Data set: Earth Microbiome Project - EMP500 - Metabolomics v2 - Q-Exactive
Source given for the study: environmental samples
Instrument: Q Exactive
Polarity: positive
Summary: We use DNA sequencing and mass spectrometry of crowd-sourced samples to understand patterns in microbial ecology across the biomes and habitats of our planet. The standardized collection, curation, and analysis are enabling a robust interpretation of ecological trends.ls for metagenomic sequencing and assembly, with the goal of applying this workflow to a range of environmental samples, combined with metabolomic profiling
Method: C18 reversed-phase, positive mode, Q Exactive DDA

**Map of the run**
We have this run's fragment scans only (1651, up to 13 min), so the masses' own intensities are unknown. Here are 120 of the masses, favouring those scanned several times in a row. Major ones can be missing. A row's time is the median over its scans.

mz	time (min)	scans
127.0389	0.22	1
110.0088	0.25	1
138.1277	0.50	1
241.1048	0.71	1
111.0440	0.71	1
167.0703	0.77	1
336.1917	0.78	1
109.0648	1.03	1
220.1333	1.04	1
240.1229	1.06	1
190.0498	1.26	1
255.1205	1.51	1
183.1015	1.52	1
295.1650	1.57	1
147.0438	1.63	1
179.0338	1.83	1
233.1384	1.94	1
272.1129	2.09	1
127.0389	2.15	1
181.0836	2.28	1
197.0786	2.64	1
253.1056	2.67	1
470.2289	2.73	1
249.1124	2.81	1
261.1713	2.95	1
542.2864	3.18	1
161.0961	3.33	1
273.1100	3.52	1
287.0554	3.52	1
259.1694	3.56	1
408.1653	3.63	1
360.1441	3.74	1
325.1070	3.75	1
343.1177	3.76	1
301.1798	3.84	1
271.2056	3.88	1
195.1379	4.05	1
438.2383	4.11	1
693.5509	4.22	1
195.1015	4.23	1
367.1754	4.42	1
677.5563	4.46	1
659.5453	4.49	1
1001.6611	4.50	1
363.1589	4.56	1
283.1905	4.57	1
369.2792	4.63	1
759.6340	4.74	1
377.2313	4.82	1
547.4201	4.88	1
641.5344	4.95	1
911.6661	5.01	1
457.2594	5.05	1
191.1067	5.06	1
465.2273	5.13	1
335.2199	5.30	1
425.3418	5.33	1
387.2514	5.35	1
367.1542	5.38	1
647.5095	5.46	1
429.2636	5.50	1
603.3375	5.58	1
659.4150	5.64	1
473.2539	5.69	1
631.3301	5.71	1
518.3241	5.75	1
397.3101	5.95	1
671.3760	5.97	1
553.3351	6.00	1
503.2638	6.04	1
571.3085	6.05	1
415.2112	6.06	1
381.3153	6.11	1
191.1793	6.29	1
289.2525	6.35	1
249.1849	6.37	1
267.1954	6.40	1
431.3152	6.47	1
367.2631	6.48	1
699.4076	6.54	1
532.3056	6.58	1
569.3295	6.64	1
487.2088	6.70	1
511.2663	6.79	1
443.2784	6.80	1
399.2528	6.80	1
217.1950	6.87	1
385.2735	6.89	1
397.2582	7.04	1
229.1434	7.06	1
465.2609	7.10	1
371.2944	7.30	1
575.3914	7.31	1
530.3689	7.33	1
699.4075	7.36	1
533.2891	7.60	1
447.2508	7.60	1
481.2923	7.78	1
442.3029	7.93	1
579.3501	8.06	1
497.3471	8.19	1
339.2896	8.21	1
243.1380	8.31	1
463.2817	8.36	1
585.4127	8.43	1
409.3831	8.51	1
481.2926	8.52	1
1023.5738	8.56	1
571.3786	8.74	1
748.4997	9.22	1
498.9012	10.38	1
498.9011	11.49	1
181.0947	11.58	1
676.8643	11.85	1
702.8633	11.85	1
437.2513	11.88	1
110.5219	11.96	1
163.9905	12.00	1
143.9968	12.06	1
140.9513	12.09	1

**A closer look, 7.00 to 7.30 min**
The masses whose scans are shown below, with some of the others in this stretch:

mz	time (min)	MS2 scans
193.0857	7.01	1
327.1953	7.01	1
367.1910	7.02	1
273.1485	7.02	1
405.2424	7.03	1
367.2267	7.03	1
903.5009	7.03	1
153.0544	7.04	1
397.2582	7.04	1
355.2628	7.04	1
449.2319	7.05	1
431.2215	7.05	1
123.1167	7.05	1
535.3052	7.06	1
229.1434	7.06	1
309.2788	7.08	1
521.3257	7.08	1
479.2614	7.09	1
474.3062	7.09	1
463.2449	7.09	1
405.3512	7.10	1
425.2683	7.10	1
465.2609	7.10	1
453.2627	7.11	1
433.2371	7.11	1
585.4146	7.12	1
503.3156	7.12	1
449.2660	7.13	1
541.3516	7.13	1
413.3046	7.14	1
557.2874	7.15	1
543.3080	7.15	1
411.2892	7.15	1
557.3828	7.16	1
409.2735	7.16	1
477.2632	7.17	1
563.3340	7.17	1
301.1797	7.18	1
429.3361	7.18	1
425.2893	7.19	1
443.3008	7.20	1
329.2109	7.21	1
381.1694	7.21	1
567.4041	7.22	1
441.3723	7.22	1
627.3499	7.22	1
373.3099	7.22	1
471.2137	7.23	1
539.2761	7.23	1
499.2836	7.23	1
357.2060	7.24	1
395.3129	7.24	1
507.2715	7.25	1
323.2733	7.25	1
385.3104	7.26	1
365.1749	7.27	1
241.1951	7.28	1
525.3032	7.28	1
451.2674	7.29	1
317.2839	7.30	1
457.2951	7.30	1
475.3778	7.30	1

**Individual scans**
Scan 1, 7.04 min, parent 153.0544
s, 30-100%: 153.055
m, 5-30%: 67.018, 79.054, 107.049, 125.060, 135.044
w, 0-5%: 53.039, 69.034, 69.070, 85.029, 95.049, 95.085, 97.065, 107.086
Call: The ion is C8H9O3+.
Peak assignments: 153.055 = C8H9O3+ precursor | 135.044 = C8H7O2+ | 125.060 = C7H9O2+ | 107.049 = C7H7O+ | 97.065 = C6H9O+ | 95.049 = C6H7O+ | 85.029 = C4H5O2+ | 79.054 = C6H7+ | 69.070 = C5H9+ | 69.034 = C4H5O+ | 67.018 = C4H3O+ | 53.039 = C4H5+

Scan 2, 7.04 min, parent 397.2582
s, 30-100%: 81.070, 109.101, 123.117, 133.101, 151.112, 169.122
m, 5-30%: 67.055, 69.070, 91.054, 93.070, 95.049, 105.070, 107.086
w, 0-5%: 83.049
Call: The ion is C22H37O6+.
Peak assignments: 169.122 = C10H17O2+ | 151.112 = C10H15O+ | 123.117 = C9H15+ | 109.101 = C8H13+ | 107.086 = C8H11+ | 105.070 = C8H9+ | 95.049 = C6H7O+ | 93.070 = C7H9+ | 91.054 = C7H7+ | 83.049 = C5H7O+ | 81.070 = C6H9+ | 69.070 = C5H9+ | 67.055 = C5H7+

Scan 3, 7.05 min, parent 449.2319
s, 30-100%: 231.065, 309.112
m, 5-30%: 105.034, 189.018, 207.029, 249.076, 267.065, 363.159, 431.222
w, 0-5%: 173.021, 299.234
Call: The ion is C28H33O5+. Likely class: Benzene and substituted derivatives.
Peak assignments: 431.222 = C28H31O4+ | 363.159 = C23H23O4+ | 309.112 = C19H17O4+ | 267.065 = C16H11O4+ | 249.076 = C13H13O5+ | 231.065 = C13H11O4+ | 207.029 = C10H7O5+ | 105.034 = C7H5O+

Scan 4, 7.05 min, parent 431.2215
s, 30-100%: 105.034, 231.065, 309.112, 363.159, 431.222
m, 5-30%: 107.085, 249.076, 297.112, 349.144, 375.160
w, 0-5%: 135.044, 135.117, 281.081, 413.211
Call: The ion is C28H31O4+. Likely class: Benzene and substituted derivatives.
Peak assignments: 431.222 = C28H31O4+ precursor | 413.211 = C28H29O3+ | 375.160 = C24H23O4+ | 363.159 = C23H23O4+ | 349.144 = C22H21O4+ | 309.112 = C19H17O4+ | 297.112 = C18H17O4+ | 281.081 = C17H13O4+ | 231.065 = C13H11O4+ | 135.044 = C8H7O2+ | 107.085 = C8H11+ | 105.034 = C7H5O+

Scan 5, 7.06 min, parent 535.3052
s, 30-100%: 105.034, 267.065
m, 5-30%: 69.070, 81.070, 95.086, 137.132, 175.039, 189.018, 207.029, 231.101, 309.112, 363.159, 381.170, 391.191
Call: Tentative composition C33H43O6+.
Peak assignments: 391.191 = C25H27O4+ | 381.170 = C23H25O5+ | 363.159 = C23H23O4+ | 309.112 = C19H17O4+ | 267.065 = C16H11O4+ | 231.101 = C14H15O3+ | 207.029 = C10H7O5+ | 175.039 = C10H7O3+ | 137.132 = C10H17+ | 105.034 = C7H5O+ | 95.086 = C7H11+ | 81.070 = C6H9+ | 69.070 = C5H9+

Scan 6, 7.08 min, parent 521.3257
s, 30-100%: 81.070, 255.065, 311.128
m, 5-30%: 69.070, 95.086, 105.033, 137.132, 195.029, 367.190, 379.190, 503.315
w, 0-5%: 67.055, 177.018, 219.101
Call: Tentative composition C33H45O5+.
Peak assignments: 503.315 = C33H43O4+ | 379.190 = C24H27O4+ | 367.190 = C23H27O4+ | 311.128 = C19H19O4+ | 255.065 = C15H11O4+ | 195.029 = C9H7O5+ | 177.018 = C9H5O4+ | 137.132 = C10H17+ | 105.033 = C7H5O+ | 95.086 = C7H11+ | 81.070 = C6H9+ | 69.070 = C5H9+

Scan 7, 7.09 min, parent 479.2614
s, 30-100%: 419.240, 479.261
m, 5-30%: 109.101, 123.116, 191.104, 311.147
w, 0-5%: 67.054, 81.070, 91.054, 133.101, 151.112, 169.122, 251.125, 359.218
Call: C24H40NaO8+; most likely C24H40O8 as [M+Na]+. No structure assigned.
Peak assignments: 479.261 = C24H40NaO8+ precursor | 419.240 = C22H36NaO6+ | 359.218 = C20H32NaO4+ | 311.147 = C14H24NaO6+ | 251.125 = C12H20NaO4+ | 191.104 = C10H16NaO2+ | 169.122 = C10H17O2+ | 151.112 = C10H15O+ | 123.116 = C9H15+ | 109.101 = C8H13+ | 81.070 = C6H9+ | 67.054 = C5H7+

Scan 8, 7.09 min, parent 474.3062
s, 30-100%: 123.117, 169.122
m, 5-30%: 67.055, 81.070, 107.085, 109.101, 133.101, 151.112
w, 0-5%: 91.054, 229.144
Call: Elutes with scan 7, and the two masses fit one molecule, C24H40O8, as [M+Na]+ there and [M+NH4]+ here. The ion is then C24H44NO8+.
Peak assignments: 169.122 = C10H17O2+ | 151.112 = C10H15O+ | 123.117 = C9H15+ | 109.101 = C8H13+ | 107.085 = C8H11+ | 81.070 = C6H9+ | 67.055 = C5H7+

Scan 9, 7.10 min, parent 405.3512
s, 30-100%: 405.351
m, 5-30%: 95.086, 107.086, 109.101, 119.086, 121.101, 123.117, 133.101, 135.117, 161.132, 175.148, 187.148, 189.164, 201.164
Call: The ion is C30H45+.
Peak assignments: 405.351 = C30H45+ precursor | 201.164 = C15H21+ | 189.164 = C14H21+ | 187.148 = C14H19+ | 175.148 = C13H19+ | 161.132 = C12H17+ | 123.117 = C9H15+ | 119.086 = C9H11+ | 109.101 = C8H13+ | 107.086 = C8H11+ | 95.086 = C7H11+

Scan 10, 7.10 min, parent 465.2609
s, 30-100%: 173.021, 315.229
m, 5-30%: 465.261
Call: Tentative composition C27H38NaO5+. Likely class: Prenol lipids.
Peak assignments: 465.261 = C27H38NaO5+ precursor | 315.229 = C19H32NaO2+ | 173.021 = C8H6NaO3+

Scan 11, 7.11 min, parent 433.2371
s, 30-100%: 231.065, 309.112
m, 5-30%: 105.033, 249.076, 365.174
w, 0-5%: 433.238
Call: The ion is C28H33O4+. Likely class: Benzene and substituted derivatives.
Peak assignments: 433.238 = C28H33O4+ precursor | 365.174 = C23H25O4+ | 309.112 = C19H17O4+ | 231.065 = C13H11O4+ | 105.033 = C7H5O+

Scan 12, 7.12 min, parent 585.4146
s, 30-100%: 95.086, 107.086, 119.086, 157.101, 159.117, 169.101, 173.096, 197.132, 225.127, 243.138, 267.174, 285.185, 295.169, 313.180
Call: Tentative composition C36H57O6+.
Peak assignments: 313.180 = C20H25O3+ | 295.169 = C20H23O2+ | 285.185 = C19H25O2+ | 267.174 = C19H23O+ | 243.138 = C16H19O2+ | 225.127 = C16H17O+ | 197.132 = C15H17+ | 173.096 = C12H13O+ | 169.101 = C13H13+ | 157.101 = C12H13+ | 119.086 = C9H11+ | 107.086 = C8H11+ | 95.086 = C7H11+

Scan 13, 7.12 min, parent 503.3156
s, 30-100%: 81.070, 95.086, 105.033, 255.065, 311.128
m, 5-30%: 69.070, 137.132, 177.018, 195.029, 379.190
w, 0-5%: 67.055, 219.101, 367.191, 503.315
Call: The ion is C33H43O4+.
Peak assignments: 503.315 = C33H43O4+ precursor | 379.190 = C24H27O4+ | 367.191 = C23H27O4+ | 311.128 = C19H19O4+ | 255.065 = C15H11O4+ | 219.101 = C13H15O3+ | 177.018 = C9H5O4+ | 137.132 = C10H17+ | 105.033 = C7H5O+ | 95.086 = C7H11+ | 81.070 = C6H9+ | 69.070 = C5H9+ | 67.055 = C5H7+

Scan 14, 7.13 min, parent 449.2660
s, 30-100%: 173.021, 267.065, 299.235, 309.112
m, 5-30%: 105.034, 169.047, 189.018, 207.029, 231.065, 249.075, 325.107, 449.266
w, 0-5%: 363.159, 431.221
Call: The ion is C27H38NaO4+. Another ion of the same compound would help confirm this.
Peak assignments: 449.266 = C27H38NaO4+ precursor | 299.235 = C19H32NaO+ | 231.065 = C13H11O4+ | 173.021 = C8H6NaO3+ | 169.047 = C6H10NaO4+ | 105.034 = C7H5O+

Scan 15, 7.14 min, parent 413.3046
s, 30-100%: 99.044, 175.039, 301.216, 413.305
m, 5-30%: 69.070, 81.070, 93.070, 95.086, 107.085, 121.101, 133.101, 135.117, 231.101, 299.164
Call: The ion is C27H41O3+.
Peak assignments: 413.305 = C27H41O3+ precursor | 301.216 = C20H29O2+ | 299.164 = C19H23O3+ | 231.101 = C14H15O3+ | 175.039 = C10H7O3+ | 107.085 = C8H11+ | 99.044 = C5H7O2+ | 95.086 = C7H11+ | 93.070 = C7H9+ | 81.070 = C6H9+ | 69.070 = C5H9+

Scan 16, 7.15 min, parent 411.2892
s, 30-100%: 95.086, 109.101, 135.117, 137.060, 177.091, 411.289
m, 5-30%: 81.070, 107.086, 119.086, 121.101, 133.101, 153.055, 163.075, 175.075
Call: The ion is C27H39O3+. Likely class: Prenol lipids.
Peak assignments: 411.289 = C27H39O3+ precursor | 177.091 = C11H13O2+ | 175.075 = C11H11O2+ | 163.075 = C10H11O2+ | 153.055 = C8H9O3+ | 137.060 = C8H9O2+ | 119.086 = C9H11+ | 109.101 = C8H13+ | 107.086 = C8H11+ | 95.086 = C7H11+ | 81.070 = C6H9+

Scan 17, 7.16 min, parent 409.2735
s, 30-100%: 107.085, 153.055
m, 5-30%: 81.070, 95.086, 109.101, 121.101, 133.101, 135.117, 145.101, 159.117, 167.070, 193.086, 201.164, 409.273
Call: The ion is C27H37O3+.
Peak assignments: 409.273 = C27H37O3+ precursor | 201.164 = C15H21+ | 193.086 = C11H13O3+ | 167.070 = C9H11O3+ | 153.055 = C8H9O3+ | 109.101 = C8H13+ | 107.085 = C8H11+ | 95.086 = C7H11+ | 81.070 = C6H9+

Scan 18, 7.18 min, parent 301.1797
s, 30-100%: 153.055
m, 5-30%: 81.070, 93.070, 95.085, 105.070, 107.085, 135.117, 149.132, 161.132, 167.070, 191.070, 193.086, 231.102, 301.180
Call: Level 3: related to the [M+H-H2O]+ ion of Boldenone, CC12C=CC(=O)C=C1CCC1C2CCC2(C)C(O)CCC12, with +O2 (+31.9898 Da). That gives C19H25O3+. Suggests two more oxygens. The formula is firmer than the structure.
Peak assignments: 301.180 = C19H25O3+ precursor | 231.102 = C14H15O3+ | 193.086 = C11H13O3+ | 191.070 = C11H11O3+ | 167.070 = C9H11O3+ | 161.132 = C12H17+ | 153.055 = C8H9O3+ | 149.132 = C11H17+ | 107.085 = C8H11+ | 105.070 = C8H9+ | 95.085 = C7H11+ | 93.070 = C7H9+ | 81.070 = C6H9+

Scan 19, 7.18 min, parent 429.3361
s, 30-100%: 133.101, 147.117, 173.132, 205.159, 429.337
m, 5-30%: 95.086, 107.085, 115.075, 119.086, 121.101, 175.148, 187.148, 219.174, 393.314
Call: The ion is C28H45O3+.
Peak assignments: 429.337 = C28H45O3+ precursor | 393.314 = C28H41O+ | 219.174 = C15H23O+ | 205.159 = C14H21O+ | 187.148 = C14H19+ | 175.148 = C13H19+ | 173.132 = C13H17+ | 147.117 = C11H15+ | 119.086 = C9H11+ | 115.075 = C6H11O2+ | 107.085 = C8H11+ | 95.086 = C7H11+

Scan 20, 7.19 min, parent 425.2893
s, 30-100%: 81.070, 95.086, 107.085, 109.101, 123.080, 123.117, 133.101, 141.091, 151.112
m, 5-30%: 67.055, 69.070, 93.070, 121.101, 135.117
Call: The ion is C24H41O6+. Likely class: Prenol lipids.
Peak assignments: 151.112 = C10H15O+ | 141.091 = C8H13O2+ | 123.117 = C9H15+ | 123.080 = C8H11O+ | 109.101 = C8H13+ | 107.085 = C8H11+ | 95.086 = C7H11+ | 93.070 = C7H9+ | 81.070 = C6H9+ | 69.070 = C5H9+ | 67.055 = C5H7+

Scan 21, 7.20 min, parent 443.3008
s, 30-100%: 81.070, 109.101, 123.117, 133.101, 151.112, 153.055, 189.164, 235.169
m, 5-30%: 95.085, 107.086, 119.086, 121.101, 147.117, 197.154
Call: Tentative composition C24H43O7+. Another ion of the same compound would help confirm this.
Peak assignments: 235.169 = C15H23O2+ | 197.154 = C12H21O2+ | 189.164 = C14H21+ | 153.055 = C8H9O3+ | 151.112 = C10H15O+ | 147.117 = C11H15+ | 123.117 = C9H15+ | 119.086 = C9H11+ | 109.101 = C8H13+ | 107.086 = C8H11+ | 95.085 = C7H11+ | 81.070 = C6H9+

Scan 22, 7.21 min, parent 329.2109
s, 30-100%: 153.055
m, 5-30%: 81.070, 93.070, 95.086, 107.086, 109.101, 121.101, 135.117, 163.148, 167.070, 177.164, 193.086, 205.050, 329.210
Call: The ion is C21H29O3+.
Candidates for C21H28O3 [M+H]+, with the chance of each: COC1=CC(=O)C=C(CC2(C)C(C)CCC3C(C)=CCCC32)C1=O (18%) | Avarone A, CC1=CCCC2C1(C)CCC(C)C2(C)CC1=CC(=O)C=C(O)C1=O (4%) | other (78%)
Peak assignments: 329.210 = C21H29O3+ precursor | 193.086 = C11H13O3+ | 177.164 = C13H21+ | 167.070 = C9H11O3+ | 163.148 = C12H19+ | 153.055 = C8H9O3+ | 109.101 = C8H13+ | 107.086 = C8H11+ | 95.086 = C7H11+ | 93.070 = C7H9+ | 81.070 = C6H9+

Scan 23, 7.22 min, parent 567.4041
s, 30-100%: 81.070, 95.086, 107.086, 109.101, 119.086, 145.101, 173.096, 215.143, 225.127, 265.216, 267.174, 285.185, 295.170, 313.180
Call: The ion is C36H55O5+.
Peak assignments: 313.180 = C20H25O3+ | 295.170 = C20H23O2+ | 285.185 = C19H25O2+ | 267.174 = C19H23O+ | 265.216 = C17H29O2+ | 225.127 = C16H17O+ | 215.143 = C15H19O+ | 173.096 = C12H13O+ | 119.086 = C9H11+ | 109.101 = C8H13+ | 107.086 = C8H11+ | 95.086 = C7H11+ | 81.070 = C6H9+

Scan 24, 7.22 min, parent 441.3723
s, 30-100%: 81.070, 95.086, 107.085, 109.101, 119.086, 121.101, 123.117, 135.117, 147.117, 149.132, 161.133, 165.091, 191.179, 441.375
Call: The ion is C30H49O2+. Likely class: Prenol lipids.
Peak assignments: 441.375 = C30H49O2+ precursor | 191.179 = C14H23+ | 165.091 = C10H13O2+ | 161.133 = C12H17+ | 149.132 = C11H17+ | 147.117 = C11H15+ | 123.117 = C9H15+ | 119.086 = C9H11+ | 109.101 = C8H13+ | 107.085 = C8H11+ | 95.086 = C7H11+ | 81.070 = C6H9+

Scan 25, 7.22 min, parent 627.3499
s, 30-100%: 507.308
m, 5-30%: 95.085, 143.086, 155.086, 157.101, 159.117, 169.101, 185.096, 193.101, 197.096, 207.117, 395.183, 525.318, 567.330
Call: Tentative composition C34H52NaO9+.
Peak assignments: 567.330 = C32H48NaO7+ | 525.318 = C30H46NaO6+ | 507.308 = C30H44NaO5+ | 395.183 = C22H28NaO5+ | 207.117 = C16H15+ | 197.096 = C14H13O+ | 193.101 = C15H13+ | 185.096 = C13H13O+ | 169.101 = C13H13+ | 157.101 = C12H13+ | 155.086 = C12H11+ | 143.086 = C11H11+ | 95.085 = C7H11+

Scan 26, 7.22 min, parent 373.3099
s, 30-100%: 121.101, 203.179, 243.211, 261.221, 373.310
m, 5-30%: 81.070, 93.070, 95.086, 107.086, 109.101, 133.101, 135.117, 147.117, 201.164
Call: The ion is C25H41O2+. Likely class: Prenol lipids.
Peak assignments: 373.310 = C25H41O2+ precursor | 261.221 = C18H29O+ | 243.211 = C18H27+ | 203.179 = C15H23+ | 201.164 = C15H21+ | 147.117 = C11H15+ | 109.101 = C8H13+ | 107.086 = C8H11+ | 95.086 = C7H11+ | 93.070 = C7H9+ | 81.070 = C6H9+

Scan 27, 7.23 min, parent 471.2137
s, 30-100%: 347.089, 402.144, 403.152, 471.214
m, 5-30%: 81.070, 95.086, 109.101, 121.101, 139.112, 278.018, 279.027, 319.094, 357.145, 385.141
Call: C28H32NaO5+; most likely C28H32O5 as [M+Na]+. No structure assigned.
Peak assignments: 471.214 = C28H32NaO5+ precursor | 403.152 = C23H24NaO5+ | 402.144 = C23H23NaO5+• | 385.141 = C23H22NaO4+ | 347.089 = C19H16NaO5+ | 319.094 = C18H16NaO4+ | 139.112 = C9H15O+ | 109.101 = C8H13+ | 95.086 = C7H11+ | 81.070 = C6H9+

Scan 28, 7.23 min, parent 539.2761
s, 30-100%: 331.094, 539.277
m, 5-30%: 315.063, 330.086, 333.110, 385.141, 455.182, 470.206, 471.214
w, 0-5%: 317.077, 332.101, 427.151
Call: Tentative composition C33H40NaO5+. Another ion of the same compound would help confirm this.
Peak assignments: 539.277 = C33H40NaO5+ precursor | 471.214 = C28H32NaO5+ | 470.206 = C28H31NaO5+• | 455.182 = C27H28NaO5+ | 385.141 = C23H22NaO4+ | 333.110 = C19H18NaO4+ | 331.094 = C19H16NaO4+ | 315.063 = C18H12NaO4+

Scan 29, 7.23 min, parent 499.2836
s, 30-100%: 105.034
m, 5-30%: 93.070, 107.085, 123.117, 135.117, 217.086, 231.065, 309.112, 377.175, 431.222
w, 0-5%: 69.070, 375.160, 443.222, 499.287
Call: Tentative composition C33H39O4+. Another ion of the same compound would help confirm this.
Peak assignments: 499.287 = C33H39O4+ precursor | 443.222 = C29H31O4+ | 431.222 = C28H31O4+ | 377.175 = C24H25O4+ | 375.160 = C24H23O4+ | 309.112 = C19H17O4+ | 231.065 = C13H11O4+ | 217.086 = C13H13O3+ | 123.117 = C9H15+ | 107.085 = C8H11+ | 105.034 = C7H5O+ | 93.070 = C7H9+ | 69.070 = C5H9+

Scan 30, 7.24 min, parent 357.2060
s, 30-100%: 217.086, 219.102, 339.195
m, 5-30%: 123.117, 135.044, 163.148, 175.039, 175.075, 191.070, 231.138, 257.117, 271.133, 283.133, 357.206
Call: The ion is C22H29O4+.
Peak assignments: 357.206 = C22H29O4+ precursor | 339.195 = C22H27O3+ | 283.133 = C18H19O3+ | 271.133 = C17H19O3+ | 257.117 = C16H17O3+ | 231.138 = C15H19O2+ | 219.102 = C13H15O3+ | 217.086 = C13H13O3+ | 191.070 = C11H11O3+ | 175.075 = C11H11O2+ | 175.039 = C10H7O3+ | 163.148 = C12H19+ | 135.044 = C8H7O2+ | 123.117 = C9H15+

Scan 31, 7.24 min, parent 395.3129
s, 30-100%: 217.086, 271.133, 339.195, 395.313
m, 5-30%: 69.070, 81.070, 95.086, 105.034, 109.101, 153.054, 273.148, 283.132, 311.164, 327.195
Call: By mass alone: 153.054 C8H9O3+, 109.101 C8H13+, 95.086 C7H11+, 81.070 C6H9+, 69.070 C5H9+.

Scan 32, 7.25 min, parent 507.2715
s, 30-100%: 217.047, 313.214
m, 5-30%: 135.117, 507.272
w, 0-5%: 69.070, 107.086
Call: Tentative composition C29H40NaO6+.
Peak assignments: 507.272 = C29H40NaO6+ precursor | 313.214 = C19H30NaO2+ | 217.047 = C10H10NaO4+

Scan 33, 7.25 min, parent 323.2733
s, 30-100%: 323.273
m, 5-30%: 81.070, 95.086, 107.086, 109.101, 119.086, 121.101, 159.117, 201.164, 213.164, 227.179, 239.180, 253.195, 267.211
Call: The ion is C24H35+.
Peak assignments: 323.273 = C24H35+ precursor | 267.211 = C20H27+ | 253.195 = C19H25+ | 239.180 = C18H23+ | 227.179 = C17H23+ | 213.164 = C16H21+ | 201.164 = C15H21+ | 119.086 = C9H11+ | 109.101 = C8H13+ | 107.086 = C8H11+ | 95.086 = C7H11+ | 81.070 = C6H9+

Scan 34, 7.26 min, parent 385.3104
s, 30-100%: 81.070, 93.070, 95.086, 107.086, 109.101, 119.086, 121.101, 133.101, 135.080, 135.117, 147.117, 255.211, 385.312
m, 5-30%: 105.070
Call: The ion is C26H41O2+.
Peak assignments: 385.312 = C26H41O2+ precursor | 255.211 = C19H27+ | 147.117 = C11H15+ | 135.080 = C9H11O+ | 119.086 = C9H11+ | 109.101 = C8H13+ | 107.086 = C8H11+ | 105.070 = C8H9+ | 95.086 = C7H11+ | 93.070 = C7H9+ | 81.070 = C6H9+

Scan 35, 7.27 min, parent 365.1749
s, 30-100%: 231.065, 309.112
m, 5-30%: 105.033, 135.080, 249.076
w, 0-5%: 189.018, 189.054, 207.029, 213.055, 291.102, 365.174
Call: C23H25O4+; most likely C23H24O4 as [M+H]+. No structure assigned. Likely class: Benzene and substituted derivatives.
Candidates for C23H24O4 [M+H]+, with the chance of each: CC(C)=CCc1c(O)c(C(=O)c2ccccc2)c(O)c2c1OC(C)(C)C=C2 (6%) | CC(C)=CCc1c(O)c2c(c(C(=O)c3ccccc3)c1O)OC(C)(C)C=C2 (6%) | other (88%)
Peak assignments: 365.174 = C23H25O4+ precursor | 309.112 = C19H17O4+ | 231.065 = C13H11O4+ | 135.080 = C9H11O+ | 105.033 = C7H5O+

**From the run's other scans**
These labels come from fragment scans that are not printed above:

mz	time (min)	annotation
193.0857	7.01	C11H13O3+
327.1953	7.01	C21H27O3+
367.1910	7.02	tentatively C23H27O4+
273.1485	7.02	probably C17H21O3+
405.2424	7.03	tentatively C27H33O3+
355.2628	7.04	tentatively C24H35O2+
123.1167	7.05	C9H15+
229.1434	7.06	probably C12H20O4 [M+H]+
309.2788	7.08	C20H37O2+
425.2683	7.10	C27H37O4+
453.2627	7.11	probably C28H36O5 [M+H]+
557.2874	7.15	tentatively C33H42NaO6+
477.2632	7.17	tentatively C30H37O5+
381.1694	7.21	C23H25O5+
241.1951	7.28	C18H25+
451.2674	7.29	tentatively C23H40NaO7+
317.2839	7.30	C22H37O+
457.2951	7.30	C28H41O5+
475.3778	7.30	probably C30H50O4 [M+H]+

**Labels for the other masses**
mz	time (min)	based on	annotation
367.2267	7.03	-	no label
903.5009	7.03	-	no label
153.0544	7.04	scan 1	C8H9O3+
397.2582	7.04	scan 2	C22H37O6+
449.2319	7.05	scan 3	C28H33O5+
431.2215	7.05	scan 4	C28H31O4+
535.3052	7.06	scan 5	tentatively C33H43O6+
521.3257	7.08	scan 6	tentatively C33H45O5+
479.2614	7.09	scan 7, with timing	probably [M+Na]+ of the molecule that gives 474.3062 (C24H40O8)
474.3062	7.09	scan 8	probably C24H40O8 [M+NH4]+
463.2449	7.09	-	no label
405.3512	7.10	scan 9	C30H45+
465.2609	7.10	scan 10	tentatively C27H38NaO5+
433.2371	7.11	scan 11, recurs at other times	C28H33O4+ (perhaps background, or a peak's tail)
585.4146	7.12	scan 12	tentatively C36H57O6+
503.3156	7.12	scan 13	C33H43O4+
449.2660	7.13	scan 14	probably C27H38NaO4+
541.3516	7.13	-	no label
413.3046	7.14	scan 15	C27H41O3+
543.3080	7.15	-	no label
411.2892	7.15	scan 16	C27H39O3+
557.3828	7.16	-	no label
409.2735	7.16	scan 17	C27H37O3+
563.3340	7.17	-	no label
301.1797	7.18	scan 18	C19H25O3+
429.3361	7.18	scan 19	C28H45O3+
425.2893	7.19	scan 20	C24H41O6+
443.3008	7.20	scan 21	tentatively C24H43O7+
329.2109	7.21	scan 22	C21H29O3+
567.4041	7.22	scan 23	C36H55O5+
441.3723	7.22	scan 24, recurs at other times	C30H49O2+ (perhaps background, or a peak's tail)
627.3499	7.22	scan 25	tentatively C34H52NaO9+
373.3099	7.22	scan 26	C25H41O2+
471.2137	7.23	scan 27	probably C28H32O5 [M+Na]+
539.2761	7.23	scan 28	tentatively C33H40NaO5+
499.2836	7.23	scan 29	tentatively C33H39O4+
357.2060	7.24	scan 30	C22H29O4+
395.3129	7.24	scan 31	no label
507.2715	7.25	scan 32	tentatively C29H40NaO6+
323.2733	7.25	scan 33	C24H35+
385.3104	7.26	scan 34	C26H41O2+
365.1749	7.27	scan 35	probably C23H24O4 [M+H]+
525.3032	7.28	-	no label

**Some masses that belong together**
- At 7.09 min, 2 masses probably come from one molecule, C24H40O8: 474.3062 [M+NH4]+ and 479.2614 [M+Na]+.